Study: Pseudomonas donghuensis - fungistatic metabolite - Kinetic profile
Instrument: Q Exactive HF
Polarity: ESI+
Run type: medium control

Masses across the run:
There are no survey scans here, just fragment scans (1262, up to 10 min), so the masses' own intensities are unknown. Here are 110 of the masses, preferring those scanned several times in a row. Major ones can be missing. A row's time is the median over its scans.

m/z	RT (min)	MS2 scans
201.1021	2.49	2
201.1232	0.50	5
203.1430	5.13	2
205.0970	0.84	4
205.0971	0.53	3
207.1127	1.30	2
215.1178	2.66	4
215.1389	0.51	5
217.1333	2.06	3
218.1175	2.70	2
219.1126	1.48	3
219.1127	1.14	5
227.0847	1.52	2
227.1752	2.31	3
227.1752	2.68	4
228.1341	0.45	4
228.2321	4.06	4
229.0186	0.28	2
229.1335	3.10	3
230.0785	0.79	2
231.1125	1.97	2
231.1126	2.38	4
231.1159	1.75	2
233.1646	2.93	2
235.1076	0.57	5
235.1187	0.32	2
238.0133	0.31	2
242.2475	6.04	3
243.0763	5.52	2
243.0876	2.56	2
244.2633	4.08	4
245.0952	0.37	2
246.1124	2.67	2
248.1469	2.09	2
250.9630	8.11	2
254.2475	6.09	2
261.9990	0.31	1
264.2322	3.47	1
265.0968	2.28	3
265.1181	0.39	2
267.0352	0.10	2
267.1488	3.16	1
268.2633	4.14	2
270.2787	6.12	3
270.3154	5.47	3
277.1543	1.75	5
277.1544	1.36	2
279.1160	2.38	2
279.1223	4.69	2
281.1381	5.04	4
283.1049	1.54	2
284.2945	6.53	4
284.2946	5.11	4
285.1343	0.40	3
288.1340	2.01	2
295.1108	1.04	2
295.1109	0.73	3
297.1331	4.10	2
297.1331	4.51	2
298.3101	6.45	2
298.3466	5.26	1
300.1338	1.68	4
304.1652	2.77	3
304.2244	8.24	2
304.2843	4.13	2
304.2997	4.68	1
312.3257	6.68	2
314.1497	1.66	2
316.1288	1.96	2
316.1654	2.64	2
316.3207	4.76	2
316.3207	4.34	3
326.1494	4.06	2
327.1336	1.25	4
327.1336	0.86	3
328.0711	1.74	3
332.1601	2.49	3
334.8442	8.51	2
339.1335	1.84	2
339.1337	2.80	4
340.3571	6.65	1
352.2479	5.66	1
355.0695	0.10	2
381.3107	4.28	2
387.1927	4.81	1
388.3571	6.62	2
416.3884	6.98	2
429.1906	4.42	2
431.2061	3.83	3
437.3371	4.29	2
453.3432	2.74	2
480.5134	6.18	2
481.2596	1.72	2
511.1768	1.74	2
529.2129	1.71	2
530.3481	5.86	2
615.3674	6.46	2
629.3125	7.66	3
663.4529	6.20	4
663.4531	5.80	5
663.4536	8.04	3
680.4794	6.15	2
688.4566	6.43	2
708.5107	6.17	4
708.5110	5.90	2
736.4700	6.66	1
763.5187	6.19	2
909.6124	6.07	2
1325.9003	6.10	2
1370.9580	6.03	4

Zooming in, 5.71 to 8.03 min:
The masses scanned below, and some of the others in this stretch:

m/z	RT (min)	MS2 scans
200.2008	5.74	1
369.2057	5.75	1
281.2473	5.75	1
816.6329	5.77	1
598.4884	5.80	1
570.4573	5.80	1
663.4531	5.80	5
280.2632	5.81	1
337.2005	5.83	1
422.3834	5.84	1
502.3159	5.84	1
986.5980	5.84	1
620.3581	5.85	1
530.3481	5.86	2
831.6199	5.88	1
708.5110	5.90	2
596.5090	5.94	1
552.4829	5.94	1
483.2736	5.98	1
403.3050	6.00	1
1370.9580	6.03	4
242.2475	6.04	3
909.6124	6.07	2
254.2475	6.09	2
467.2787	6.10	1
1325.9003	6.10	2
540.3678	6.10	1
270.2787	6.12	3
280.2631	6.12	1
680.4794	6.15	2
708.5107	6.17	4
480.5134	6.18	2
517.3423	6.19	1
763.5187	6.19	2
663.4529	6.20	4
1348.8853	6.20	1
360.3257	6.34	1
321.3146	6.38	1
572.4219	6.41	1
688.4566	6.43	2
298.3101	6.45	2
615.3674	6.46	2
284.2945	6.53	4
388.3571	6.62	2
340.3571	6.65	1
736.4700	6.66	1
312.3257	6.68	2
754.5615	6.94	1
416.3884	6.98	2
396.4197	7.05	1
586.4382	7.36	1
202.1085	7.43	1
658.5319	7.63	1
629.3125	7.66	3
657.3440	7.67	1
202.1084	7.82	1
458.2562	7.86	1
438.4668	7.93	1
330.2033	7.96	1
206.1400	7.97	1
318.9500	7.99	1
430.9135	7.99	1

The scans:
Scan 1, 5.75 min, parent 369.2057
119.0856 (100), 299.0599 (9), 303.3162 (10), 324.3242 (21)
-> Tentative composition C23H29O4+.
Peaks:
119.0856 = C9H11+

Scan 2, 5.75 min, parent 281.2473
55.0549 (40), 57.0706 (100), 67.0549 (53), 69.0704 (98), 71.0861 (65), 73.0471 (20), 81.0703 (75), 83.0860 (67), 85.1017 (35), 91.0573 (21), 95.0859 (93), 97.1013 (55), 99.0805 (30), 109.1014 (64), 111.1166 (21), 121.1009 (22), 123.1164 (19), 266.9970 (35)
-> Ion formula C18H33O2+; adduct and structure open. Class: Fatty Acyls.
Peaks:
123.1164 = C9H15+
121.1009 = C9H13+
111.1166 = C8H15+
109.1014 = C8H13+
99.0805 = C6H11O+
97.1013 = C7H13+
95.0859 = C7H11+
85.1017 = C6H13+
83.0860 = C6H11+
81.0703 = C6H9+
71.0861 = C5H11+
69.0704 = C5H9+
67.0549 = C5H7+
57.0706 = C4H9+
55.0549 = C4H7+

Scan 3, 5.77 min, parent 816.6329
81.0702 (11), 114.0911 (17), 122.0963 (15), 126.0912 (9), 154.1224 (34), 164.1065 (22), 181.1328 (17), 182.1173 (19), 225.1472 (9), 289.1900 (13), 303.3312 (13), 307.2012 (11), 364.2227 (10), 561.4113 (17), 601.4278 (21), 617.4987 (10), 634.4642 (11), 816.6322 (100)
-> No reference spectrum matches. No confident formula. By mass alone: 154.1224 C9H16NO+, 126.0912 C7H12NO+, 122.0963 C8H12N+, 114.0911 C6H12NO+, 81.0702 C6H9+.

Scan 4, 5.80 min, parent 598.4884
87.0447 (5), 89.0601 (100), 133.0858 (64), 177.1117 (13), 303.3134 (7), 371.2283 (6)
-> C31H68NO9+; most likely C31H64O9 as [M+NH4]+. No structure assigned.
Peaks:
371.2283 = C16H35O9+
87.0447 = C4H7O2+
Chance of each structure for C31H64O9 [M+NH4]+:
CCCCCCCCCCCCCCCOCCOCCOCCOCCOCCOCCOCCOCCO (26%)
CCCCCCCCCCCCCC(C)OCCOCCOCCOCCOCCOCCOCCOCCO (in silico) (5%)
CC(C)CCCC(C)CCCC(C)CCOCCOCCOCCOCCOCCOCCOCCOCCO (4%)
not listed (65%)

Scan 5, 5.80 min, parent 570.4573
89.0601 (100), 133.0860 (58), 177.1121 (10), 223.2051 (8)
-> C29H64NO9+; most likely C29H60O9 as [M+NH4]+. No structure assigned. Class: Organooxygen compounds.
Peaks:
223.2051 = C15H27O+
177.1121 = C8H17O4+
133.0860 = C6H13O3+
89.0601 = C4H9O2+
Chance of each structure for C29H60O9 [M+NH4]+:
CCCCCCCCCCCC(C)OCCOCCOCCOCCOCCOCCOCCOCCO (26%)
CCCCCCCCCCCCCOCCOCCOCCOCCOCCOCCOCCOCCO (14%)
CCCCCCCCCCC(CC)OCCOCCOCCOCCOCCOCCOCCOCCO (in silico) (4%)
CCCCCCC(CCCCCC)OCCOCCOCCOCCOCCOCCOCCOCCO (in silico) (3%)
not listed (53%)

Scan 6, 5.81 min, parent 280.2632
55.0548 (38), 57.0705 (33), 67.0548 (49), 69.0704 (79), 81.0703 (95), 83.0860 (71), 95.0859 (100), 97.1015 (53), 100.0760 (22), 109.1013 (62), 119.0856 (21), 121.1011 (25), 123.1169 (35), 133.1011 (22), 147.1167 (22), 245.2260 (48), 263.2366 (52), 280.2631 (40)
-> Tentatively the lipid FA 18:2 amide (C18H33NO, [M+H]+).
Peaks:
280.2631 = precursor
263.2366 = C18H31O+ (loss of NH3)
245.2260 = C18H29+ (loss of H2O + NH3)
147.1167 = C11H15+
133.1011 = C10H13+
123.1169 = C9H15+
121.1011 = C9H13+
119.0856 = C9H11+
109.1013 = C8H13+
100.0760 = C5H10NO+
97.1015 = C7H13+
95.0859 = C7H11+
83.0860 = C6H11+
81.0703 = C6H9+
69.0704 = C5H9+
67.0548 = C5H7+
57.0705 = C4H9+
55.0548 = C4H7+

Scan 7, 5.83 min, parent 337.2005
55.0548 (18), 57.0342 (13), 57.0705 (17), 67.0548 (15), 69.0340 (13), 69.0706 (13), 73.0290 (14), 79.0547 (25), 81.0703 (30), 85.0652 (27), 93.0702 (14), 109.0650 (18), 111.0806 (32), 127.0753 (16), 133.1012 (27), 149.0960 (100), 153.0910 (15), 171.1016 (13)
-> C19H29O5+; most likely C19H28O5 as [M+H]+. No structure assigned.
Peaks:
171.1016 = C9H15O3+
153.0910 = C9H13O2+
149.0960 = C10H13O+
133.1012 = C10H13+
127.0753 = C7H11O2+
111.0806 = C7H11O+
109.0650 = C7H9O+
93.0702 = C7H9+
85.0652 = C5H9O+
81.0703 = C6H9+
79.0547 = C6H7+
73.0290 = C3H5O2+
69.0706 = C5H9+
69.0340 = C4H5O+
67.0548 = C5H7+
57.0705 = C4H9+
57.0342 = C3H5O+
55.0548 = C4H7+

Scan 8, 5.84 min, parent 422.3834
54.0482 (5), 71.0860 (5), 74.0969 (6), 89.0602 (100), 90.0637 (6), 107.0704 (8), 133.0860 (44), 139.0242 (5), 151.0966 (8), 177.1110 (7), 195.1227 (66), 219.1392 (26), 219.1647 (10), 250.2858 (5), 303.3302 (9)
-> C23H52NO5+; most likely C23H48O5 as [M+NH4]+. No structure assigned.
Peaks:
195.1227 = C8H19O5+
151.0966 = C6H15O4+
107.0704 = C4H11O3+
71.0860 = C5H11+
Chance of each structure for C23H48O5 [M+NH4]+:
2-[2-[2-(2-pentadecoxyethoxy)ethoxy]ethoxy]ethanol, CCCCCCCCCCCCCCCOCCOCCOCCOCCO (48%)
not listed (52%)

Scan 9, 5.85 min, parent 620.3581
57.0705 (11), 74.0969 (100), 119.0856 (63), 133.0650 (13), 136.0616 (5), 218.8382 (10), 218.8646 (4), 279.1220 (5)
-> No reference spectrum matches. Tentative formulas, best first: C37H50NO7+, score 0.48. By mass alone: 119.0856 C9H11+, 74.0969 C4H12N+.

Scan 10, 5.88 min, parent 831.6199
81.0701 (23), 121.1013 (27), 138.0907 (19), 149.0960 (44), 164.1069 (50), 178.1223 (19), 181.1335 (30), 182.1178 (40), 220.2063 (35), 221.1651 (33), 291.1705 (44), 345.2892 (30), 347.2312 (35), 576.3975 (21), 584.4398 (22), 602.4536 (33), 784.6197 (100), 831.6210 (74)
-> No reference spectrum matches. No confident formula. By mass alone: 164.1069 C10H14NO+, 149.0960 C10H13O+, 121.1013 C9H13+, 81.0701 C6H9+.

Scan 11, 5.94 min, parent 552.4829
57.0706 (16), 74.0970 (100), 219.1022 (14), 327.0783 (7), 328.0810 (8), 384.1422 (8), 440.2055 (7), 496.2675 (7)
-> Tentative composition C30H66NO7+. The call may need more than this one scan.
Peaks:
57.0706 = C4H9+

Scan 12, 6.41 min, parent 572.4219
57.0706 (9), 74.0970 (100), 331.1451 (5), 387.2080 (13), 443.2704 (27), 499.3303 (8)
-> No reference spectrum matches. Tentative formulas, best first: C35H59NO3P+, score 0.15. By mass alone: 74.0970 C4H12N+.

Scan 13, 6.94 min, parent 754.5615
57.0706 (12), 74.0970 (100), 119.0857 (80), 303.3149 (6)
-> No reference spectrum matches. Tentative formulas, best first: C46H76NO7+, score 0.67. Top candidate: [M+H]+ of C46H75NO7. If C46H76NO7+: peaks explained: 119.0857 C9H11+, 74.0970 C4H12N+, 57.0706 C4H9+.

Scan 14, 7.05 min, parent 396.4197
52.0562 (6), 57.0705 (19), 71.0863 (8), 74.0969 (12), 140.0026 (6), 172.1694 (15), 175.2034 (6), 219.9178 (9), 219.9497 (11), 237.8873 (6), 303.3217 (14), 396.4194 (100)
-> Tentative composition C26H54NO+.

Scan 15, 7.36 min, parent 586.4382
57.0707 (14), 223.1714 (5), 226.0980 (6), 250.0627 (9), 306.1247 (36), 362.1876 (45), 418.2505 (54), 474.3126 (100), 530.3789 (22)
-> C36H61NO3P+; most likely C36H60NO3P as [M+H]+. No structure assigned. Class: Benzene and substituted derivatives.
Peaks:
474.3126 = C28H45NO3P+
418.2505 = C24H37NO3P+
362.1876 = C20H29NO3P+
306.1247 = C16H21NO3P+
250.0627 = C12H13NO3P+
57.0707 = C4H9+
Chance of each structure for C36H60NO3P [M+H]+:
CCCCN(CCCC)P(=O)(Oc1ccc(C(C)(C)C)cc1C(C)(C)C)Oc1ccc(C(C)(C)C)cc1C(C)(C)C (in silico) (11%)
CC(C)(C)c1cc(C(C)(C)C)c(OP(N)(=O)Oc2c(C(C)(C)C)cc(C(C)(C)C)cc2C(C)(C)C)c(C(C)(C)C)c1 (in silico) (3%)
not listed (86%)

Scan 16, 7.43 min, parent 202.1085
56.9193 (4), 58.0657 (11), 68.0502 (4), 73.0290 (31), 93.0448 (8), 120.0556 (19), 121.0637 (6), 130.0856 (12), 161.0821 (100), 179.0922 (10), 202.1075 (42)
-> Tentative composition C10H12N5+. The call may need more than this one scan.
Peaks:
202.1075 = precursor
161.0821 = C8H9N4+ (loss of C2H3N)
120.0556 = C6H6N3+ (loss of C4H6N2)
93.0448 = C5H5N2+
68.0502 = C4H6N+
58.0657 = C3H8N+

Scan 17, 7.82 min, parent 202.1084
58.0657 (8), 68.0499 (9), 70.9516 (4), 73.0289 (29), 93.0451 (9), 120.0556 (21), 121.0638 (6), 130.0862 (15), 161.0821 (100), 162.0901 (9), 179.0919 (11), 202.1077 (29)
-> Ion formula C10H12N5+; adduct and structure open. A better scan would help confirm this.
Peaks:
202.1077 = precursor
161.0821 = C8H9N4+ (loss of C2H3N)
120.0556 = C6H6N3+ (loss of C4H6N2)
93.0451 = C5H5N2+
68.0499 = C4H6N+
58.0657 = C3H8N+

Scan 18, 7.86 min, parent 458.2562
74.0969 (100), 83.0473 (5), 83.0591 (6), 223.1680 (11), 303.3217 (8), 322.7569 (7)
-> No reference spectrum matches. Tentative formulas, best first: C26H37ClN3O2+, score 0.44. By mass alone: 74.0969 C4H12N+.

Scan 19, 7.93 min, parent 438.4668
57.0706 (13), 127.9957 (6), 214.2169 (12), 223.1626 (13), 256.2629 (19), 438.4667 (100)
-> Tentatively N-butylpentacosanamide, CCCCCCCCCCCCCCCCCCCCCCCCC(=O)NCCCC or a related isomer (C29H59NO, [M+H]+).
Peaks:
438.4667 = precursor
256.2629 = C16H34NO+
214.2169 = C13H28NO+
57.0706 = C4H9+

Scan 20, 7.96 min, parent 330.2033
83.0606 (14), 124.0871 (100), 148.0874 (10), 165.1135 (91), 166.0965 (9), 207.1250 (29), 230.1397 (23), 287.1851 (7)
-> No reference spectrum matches. No confident formula. By mass alone: 165.1135 C8H13N4+, 124.0871 C6H10N3+, 83.0606 C4H7N2+.

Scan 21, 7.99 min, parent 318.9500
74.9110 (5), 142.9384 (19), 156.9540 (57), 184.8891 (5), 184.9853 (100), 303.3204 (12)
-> Reads as inorganic or metal-containing ion.

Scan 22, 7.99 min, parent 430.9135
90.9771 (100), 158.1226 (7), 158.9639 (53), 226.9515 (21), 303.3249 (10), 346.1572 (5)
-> Reads as salt cluster ion.

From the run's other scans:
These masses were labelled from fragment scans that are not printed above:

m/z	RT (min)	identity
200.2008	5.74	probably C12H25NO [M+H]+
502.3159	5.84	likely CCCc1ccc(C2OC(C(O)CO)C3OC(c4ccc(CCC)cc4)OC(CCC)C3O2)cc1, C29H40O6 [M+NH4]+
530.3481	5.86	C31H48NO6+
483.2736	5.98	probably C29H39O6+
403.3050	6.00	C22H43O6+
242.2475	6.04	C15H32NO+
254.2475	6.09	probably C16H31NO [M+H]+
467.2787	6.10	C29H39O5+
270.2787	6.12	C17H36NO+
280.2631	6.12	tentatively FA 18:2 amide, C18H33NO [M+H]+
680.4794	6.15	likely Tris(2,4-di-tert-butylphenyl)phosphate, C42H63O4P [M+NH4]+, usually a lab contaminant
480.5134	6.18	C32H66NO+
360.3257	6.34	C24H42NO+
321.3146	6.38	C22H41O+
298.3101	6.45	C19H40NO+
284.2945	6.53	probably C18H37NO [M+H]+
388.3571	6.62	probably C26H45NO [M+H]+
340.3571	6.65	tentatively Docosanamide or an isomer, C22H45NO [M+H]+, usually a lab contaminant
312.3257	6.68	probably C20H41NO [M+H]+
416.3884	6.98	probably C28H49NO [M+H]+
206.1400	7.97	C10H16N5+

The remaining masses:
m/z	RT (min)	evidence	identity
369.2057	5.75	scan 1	tentatively C23H29O4+
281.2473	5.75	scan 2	C18H33O2+
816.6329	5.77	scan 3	unknown
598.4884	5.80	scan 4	probably C31H64O9 [M+NH4]+
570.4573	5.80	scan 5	probably C29H60O9 [M+NH4]+
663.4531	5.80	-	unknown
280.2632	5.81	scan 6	tentatively FA 18:2 amide, C18H33NO [M+H]+
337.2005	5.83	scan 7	probably C19H28O5 [M+H]+
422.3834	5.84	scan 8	probably C23H48O5 [M+NH4]+
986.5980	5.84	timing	probably [2M+NH4]+ of the molecule that gives 502.3159 (C29H40O6)
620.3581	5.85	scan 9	unknown
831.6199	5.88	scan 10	unknown
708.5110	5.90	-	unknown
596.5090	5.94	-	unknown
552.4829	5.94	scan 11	tentatively C30H66NO7+
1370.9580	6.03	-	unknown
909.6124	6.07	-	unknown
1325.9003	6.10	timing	probably [2M+H]+ of the molecule that gives 680.4794 (likely Tris(2,4-di-tert-butylphenyl)phosphate), usually a lab contaminant
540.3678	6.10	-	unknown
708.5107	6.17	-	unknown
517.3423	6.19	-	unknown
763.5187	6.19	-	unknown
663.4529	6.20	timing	probably [M+H]+ of the molecule that gives 680.4794 (likely Tris(2,4-di-tert-butylphenyl)phosphate), usually a lab contaminant
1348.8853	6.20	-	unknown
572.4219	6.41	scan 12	unknown
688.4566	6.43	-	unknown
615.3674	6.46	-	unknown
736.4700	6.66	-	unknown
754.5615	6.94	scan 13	unknown
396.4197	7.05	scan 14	tentatively C26H54NO+
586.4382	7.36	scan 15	probably C36H60NO3P [M+H]+
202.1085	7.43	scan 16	tentatively C10H12N5+
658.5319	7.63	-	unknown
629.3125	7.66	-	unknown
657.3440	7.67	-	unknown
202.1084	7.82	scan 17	probably C10H12N5+
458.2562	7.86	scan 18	unknown
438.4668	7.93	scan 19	tentatively N-butylpentacosanamide or an isomer, C29H59NO [M+H]+
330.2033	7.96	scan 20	unknown
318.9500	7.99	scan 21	probably an inorganic or metal-containing ion
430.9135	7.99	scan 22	probably a salt cluster ion

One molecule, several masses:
- At 5.84 min, 2 masses probably come from one molecule, likely CCCc1ccc(C2OC(C(O)CO)C3OC(c4ccc(CCC)cc4)OC(CCC)C3O2)cc1 (C29H40O6): 502.3159 [M+NH4]+ and 986.5980 [2M+NH4]+.
- At 6.15 min, 3 masses probably come from one molecule, likely Tris(2,4-di-tert-butylphenyl)phosphate (C42H63O4P), usually a lab contaminant: 680.4794 [M+NH4]+, 663.4529 [M+H]+ and 1325.9003 [2M+H]+.